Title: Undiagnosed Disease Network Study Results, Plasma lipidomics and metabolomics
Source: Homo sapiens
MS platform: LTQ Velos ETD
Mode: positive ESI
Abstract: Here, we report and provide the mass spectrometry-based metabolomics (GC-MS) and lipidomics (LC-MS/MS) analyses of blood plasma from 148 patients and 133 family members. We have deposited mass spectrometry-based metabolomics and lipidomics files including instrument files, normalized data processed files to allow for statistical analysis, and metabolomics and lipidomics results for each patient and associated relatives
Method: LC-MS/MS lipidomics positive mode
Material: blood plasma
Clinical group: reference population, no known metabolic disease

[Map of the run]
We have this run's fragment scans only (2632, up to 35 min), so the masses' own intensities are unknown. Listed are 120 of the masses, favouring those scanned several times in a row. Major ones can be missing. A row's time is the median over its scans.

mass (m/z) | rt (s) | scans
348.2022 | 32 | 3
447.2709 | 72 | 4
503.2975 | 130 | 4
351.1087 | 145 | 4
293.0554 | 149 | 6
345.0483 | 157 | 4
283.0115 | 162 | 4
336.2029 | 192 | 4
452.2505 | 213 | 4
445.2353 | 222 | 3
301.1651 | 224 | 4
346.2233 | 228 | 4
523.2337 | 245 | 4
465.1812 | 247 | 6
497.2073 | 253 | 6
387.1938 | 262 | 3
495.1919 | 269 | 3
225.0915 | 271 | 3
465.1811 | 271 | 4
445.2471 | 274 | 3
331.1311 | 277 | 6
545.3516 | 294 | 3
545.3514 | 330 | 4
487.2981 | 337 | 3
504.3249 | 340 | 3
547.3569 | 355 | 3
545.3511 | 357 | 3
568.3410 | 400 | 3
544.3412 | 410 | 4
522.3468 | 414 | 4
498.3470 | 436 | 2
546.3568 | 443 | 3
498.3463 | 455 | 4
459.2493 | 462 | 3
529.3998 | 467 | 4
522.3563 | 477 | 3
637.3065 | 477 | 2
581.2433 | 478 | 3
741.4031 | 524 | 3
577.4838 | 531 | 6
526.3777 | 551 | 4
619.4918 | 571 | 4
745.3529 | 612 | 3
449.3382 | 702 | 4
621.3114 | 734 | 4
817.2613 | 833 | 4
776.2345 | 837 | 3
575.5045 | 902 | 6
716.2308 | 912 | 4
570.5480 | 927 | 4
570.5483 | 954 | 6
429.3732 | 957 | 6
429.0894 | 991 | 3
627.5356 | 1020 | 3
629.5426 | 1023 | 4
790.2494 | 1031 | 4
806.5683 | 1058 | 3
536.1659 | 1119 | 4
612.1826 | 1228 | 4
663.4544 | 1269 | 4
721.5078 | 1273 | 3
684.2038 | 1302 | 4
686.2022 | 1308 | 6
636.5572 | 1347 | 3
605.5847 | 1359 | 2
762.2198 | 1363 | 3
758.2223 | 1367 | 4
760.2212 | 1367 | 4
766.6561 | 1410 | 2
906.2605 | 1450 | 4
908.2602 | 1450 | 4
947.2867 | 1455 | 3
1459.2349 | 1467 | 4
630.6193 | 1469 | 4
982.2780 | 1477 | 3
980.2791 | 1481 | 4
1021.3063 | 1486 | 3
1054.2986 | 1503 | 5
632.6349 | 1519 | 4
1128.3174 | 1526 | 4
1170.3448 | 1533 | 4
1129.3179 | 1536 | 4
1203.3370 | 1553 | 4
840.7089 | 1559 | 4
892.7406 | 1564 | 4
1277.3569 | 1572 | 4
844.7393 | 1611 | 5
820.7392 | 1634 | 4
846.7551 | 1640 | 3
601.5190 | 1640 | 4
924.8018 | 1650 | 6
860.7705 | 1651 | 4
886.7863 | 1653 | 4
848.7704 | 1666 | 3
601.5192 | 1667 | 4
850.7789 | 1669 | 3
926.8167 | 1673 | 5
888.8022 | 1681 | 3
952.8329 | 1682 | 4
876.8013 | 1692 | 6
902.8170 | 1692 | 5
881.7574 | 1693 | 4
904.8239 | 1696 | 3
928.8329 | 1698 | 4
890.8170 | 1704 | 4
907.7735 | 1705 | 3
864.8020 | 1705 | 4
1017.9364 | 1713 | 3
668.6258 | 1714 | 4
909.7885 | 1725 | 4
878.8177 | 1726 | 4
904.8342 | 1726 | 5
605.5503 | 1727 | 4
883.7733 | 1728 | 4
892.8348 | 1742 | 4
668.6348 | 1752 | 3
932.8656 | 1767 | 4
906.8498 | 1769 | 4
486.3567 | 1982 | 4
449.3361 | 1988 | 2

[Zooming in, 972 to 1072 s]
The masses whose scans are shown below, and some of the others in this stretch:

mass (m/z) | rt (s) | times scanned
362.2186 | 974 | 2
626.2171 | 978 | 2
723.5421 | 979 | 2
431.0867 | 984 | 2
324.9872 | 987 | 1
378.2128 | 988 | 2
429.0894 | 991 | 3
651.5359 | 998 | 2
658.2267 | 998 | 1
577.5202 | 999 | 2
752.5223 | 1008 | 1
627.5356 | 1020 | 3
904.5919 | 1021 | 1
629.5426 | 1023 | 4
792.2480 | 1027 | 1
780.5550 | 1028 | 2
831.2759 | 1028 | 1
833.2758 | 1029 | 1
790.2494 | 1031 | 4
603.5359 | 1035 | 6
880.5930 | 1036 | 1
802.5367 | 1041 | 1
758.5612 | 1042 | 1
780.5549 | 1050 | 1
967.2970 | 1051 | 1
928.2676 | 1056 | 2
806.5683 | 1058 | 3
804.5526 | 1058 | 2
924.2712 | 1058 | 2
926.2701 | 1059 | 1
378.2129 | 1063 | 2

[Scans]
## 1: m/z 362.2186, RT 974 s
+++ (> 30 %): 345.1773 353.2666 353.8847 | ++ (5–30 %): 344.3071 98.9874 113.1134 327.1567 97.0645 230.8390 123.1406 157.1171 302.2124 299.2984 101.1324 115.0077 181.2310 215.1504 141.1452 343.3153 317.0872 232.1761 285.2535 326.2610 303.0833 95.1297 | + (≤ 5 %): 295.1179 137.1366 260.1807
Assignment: Tentative composition C17H32NO7+. This scan alone may not settle the call.

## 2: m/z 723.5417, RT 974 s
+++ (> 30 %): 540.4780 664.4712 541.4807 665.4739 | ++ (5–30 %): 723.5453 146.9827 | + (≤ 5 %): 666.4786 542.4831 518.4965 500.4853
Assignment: Tentatively the lipid SM 34:2;O2 (C39H77N2O6P, [M+Na]+).
Assigned peaks: m/z 723.5453 precursor; m/z 664.4712 C36H68NNaO6P+ (loss of C3H9N); m/z 146.9827 C2H5NaO4P+

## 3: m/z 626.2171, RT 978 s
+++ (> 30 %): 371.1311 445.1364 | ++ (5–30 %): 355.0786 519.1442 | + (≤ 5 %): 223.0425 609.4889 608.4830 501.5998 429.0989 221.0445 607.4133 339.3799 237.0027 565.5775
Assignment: Likely siloxane background ion. This scan alone may not settle the call.

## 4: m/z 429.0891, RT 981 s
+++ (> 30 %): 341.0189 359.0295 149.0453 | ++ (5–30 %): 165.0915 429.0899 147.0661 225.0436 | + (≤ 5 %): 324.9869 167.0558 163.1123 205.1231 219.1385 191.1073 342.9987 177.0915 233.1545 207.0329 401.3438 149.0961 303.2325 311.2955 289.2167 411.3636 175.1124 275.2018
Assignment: Likely siloxane background ion.

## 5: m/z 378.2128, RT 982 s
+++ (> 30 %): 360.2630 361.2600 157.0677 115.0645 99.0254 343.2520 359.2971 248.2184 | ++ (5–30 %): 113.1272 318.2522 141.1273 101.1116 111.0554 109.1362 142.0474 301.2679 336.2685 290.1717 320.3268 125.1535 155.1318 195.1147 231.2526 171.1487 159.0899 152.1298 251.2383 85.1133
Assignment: Tentative composition C17H32NO8+. This scan alone may not settle the call. Much of the strong signal is not assigned to this ion.

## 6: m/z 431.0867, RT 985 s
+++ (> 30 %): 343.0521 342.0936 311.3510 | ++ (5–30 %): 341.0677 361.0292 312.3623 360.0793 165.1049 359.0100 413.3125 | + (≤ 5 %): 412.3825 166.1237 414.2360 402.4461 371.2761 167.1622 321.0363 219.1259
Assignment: Likely inorganic or metal-containing ion. This scan alone may not settle the call.

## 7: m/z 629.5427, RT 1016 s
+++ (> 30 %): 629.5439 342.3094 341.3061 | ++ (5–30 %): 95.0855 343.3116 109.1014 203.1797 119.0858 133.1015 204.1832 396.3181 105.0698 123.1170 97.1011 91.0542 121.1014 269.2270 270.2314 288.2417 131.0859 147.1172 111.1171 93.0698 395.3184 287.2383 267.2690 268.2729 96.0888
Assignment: Tentative composition C41H71O4+. What was isolated is the M+2 isotope of that ion.

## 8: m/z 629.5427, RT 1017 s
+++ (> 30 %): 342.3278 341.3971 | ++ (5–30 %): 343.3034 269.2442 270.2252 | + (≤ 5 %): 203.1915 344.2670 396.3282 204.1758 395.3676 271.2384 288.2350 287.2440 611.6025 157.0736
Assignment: Tentative composition C41H71O4+. What was isolated is the M+2 isotope of that ion.

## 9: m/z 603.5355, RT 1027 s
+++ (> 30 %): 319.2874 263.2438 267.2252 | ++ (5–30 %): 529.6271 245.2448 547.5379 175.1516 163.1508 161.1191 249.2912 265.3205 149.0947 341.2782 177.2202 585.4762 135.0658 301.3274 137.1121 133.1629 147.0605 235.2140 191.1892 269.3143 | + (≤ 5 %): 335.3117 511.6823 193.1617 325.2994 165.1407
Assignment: Tentative composition C39H71O4+.

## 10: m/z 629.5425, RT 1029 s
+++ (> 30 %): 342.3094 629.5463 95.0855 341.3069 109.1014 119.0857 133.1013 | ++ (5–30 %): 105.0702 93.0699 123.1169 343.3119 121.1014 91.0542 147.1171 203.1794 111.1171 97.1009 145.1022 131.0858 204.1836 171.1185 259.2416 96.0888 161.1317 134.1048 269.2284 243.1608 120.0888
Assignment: Tentative composition C41H71O4+. Likely class: Glycerolipids. What was isolated is the M+2 isotope of that ion.

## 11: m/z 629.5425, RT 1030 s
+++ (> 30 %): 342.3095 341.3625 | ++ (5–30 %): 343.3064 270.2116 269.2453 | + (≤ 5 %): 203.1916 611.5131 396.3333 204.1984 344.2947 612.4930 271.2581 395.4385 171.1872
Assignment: Tentative composition C41H71O4+. What was isolated is the M+2 isotope of that ion.

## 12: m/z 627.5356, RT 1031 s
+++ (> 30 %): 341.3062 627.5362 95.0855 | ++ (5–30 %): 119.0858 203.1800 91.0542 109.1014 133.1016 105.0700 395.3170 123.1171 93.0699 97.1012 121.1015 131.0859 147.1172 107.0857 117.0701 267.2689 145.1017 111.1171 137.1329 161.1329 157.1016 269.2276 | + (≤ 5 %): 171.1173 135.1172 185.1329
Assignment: Tentative composition C41H71O4+.
Assigned peaks: m/z 627.5362 precursor; m/z 395.3170 C24H43O4+; m/z 341.3062 C21H41O3+; m/z 269.2276 C20H29+; m/z 267.2689 C18H35O+; m/z 203.1800 C15H23+; m/z 185.1329 C14H17+; m/z 171.1173 C13H15+; m/z 161.1329 C12H17+; m/z 157.1016 C12H13+; m/z 147.1172 C11H15+; m/z 145.1017 C11H13+; m/z 137.1329 C10H17+; m/z 135.1172 C10H15+; m/z 133.1016 C10H13+; m/z 131.0859 C10H11+; m/z 123.1171 C9H15+; m/z 121.1015 C9H13+; m/z 119.0858 C9H11+; m/z 117.0701 C9H9+; m/z 111.1171 C8H15+; m/z 109.1014 C8H13+; m/z 107.0857 C8H11+; m/z 105.0700 C8H9+; m/z 97.1012 C7H13+; m/z 95.0855 C7H11+; m/z 93.0699 C7H9+; m/z 91.0542 C7H7+

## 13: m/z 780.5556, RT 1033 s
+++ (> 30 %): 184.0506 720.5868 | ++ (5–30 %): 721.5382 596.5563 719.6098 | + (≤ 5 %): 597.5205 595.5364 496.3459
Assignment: Tentative composition C44H79NO8P+. This scan alone may not settle the call.

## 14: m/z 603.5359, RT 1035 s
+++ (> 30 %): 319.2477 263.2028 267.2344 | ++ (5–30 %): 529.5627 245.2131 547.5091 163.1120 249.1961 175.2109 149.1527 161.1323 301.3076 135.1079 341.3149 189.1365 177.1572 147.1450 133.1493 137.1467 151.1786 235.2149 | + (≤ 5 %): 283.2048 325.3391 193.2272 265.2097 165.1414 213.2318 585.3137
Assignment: Tentative composition C39H71O4+.

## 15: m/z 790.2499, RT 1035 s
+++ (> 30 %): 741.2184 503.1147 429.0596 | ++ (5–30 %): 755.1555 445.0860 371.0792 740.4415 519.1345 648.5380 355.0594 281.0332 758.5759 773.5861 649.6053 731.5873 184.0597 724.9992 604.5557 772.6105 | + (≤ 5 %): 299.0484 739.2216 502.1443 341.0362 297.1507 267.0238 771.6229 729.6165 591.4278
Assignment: Likely siloxane background ion. This scan alone may not settle the call.

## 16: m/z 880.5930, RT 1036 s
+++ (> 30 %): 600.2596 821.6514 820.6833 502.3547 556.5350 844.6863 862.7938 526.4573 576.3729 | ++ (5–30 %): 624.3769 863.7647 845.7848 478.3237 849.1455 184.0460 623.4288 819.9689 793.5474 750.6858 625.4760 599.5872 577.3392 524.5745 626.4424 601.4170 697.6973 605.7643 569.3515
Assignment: Tentative composition C45H87NO13P+. This scan alone may not settle the call.

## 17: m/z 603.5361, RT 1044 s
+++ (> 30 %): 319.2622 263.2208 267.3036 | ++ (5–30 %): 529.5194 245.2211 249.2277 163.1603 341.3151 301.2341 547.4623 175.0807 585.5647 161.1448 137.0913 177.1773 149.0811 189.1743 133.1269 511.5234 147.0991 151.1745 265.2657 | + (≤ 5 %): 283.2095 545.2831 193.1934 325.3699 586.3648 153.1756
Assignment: Ion formula C39H71O4+; adduct and structure open.

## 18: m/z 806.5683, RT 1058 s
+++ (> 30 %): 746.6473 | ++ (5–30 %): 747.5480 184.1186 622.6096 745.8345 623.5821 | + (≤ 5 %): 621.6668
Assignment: Tentative composition C46H81NO8P+. This scan alone may not settle the call. Much of the strong signal is not assigned to this ion.

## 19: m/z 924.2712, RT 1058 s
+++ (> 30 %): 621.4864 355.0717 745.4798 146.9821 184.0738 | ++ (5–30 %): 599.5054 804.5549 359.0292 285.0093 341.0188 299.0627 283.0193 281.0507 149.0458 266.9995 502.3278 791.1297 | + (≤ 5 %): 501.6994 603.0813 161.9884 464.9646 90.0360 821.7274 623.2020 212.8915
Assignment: Likely siloxane background ion.

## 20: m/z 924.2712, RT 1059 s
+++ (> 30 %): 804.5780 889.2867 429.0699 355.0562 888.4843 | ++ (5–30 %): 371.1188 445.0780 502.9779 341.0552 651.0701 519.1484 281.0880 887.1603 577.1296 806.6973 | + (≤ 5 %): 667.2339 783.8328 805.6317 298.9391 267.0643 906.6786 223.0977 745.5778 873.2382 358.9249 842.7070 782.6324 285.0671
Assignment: Likely siloxane background ion. This scan alone may not settle the call.

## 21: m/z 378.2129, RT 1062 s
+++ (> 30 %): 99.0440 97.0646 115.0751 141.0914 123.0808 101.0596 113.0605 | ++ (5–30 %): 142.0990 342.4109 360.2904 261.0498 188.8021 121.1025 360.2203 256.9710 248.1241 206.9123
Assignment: Tentative composition C17H32NO8+. This scan alone may not settle the call.
Assigned peaks: m/z 141.0914 C8H13O2+; m/z 123.0808 C8H11O+; m/z 115.0751 C6H11O2+; m/z 113.0605 C6H9O2+; m/z 101.0596 C5H9O2+; m/z 99.0440 C5H7O2+; m/z 97.0646 C6H9O+

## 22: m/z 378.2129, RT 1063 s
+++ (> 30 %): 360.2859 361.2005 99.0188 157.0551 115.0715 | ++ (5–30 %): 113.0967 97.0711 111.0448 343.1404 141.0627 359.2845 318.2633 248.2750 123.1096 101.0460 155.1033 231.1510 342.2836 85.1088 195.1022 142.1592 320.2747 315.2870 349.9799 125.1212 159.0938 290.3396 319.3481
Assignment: Tentative composition C17H32NO8+. This scan alone may not settle the call. Much of the strong signal is not assigned to this ion.

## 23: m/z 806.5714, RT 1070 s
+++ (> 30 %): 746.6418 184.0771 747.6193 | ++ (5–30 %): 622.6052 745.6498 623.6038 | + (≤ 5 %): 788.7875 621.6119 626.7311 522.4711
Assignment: Tentative composition C46H81NO8P+. This scan alone may not settle the call. Much of the strong signal is not assigned to this ion.

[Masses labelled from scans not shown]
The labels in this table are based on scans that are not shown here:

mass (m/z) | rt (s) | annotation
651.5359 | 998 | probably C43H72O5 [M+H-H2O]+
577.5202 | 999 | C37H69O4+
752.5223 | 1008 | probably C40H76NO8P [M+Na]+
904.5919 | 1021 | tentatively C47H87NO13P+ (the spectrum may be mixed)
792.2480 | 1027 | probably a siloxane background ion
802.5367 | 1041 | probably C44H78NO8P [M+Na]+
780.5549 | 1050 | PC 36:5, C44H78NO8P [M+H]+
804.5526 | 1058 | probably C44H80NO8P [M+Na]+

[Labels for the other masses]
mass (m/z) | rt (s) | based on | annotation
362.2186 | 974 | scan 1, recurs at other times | tentatively C17H32NO7+ (perhaps background, or a peak's tail)
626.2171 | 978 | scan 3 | probably a siloxane background ion
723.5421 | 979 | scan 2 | tentatively SM 34:2;O2, C39H77N2O6P [M+Na]+
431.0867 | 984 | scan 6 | probably an inorganic or metal-containing ion
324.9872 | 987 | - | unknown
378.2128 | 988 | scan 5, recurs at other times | tentatively C17H32NO8+ (the spectrum may be mixed) (perhaps background, or a peak's tail)
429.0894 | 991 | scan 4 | probably a siloxane background ion
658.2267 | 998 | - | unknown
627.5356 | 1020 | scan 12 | tentatively C41H71O4+
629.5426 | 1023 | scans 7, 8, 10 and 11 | perhaps an isotope peak of C41H71O4+
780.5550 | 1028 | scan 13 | tentatively C44H79NO8P+
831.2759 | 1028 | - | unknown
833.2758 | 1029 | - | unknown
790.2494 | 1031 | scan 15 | probably a siloxane background ion
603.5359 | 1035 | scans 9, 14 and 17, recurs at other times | tentatively C39H71O4+ (perhaps background, or a peak's tail)
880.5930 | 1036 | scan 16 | tentatively C45H87NO13P+
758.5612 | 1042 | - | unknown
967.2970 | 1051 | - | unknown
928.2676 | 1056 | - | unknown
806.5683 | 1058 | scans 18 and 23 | tentatively C46H81NO8P+ (the spectrum may be mixed)
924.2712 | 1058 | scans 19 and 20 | probably a siloxane background ion
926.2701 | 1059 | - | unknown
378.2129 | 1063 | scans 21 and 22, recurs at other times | tentatively C17H32NO8+ (perhaps background, or a peak's tail)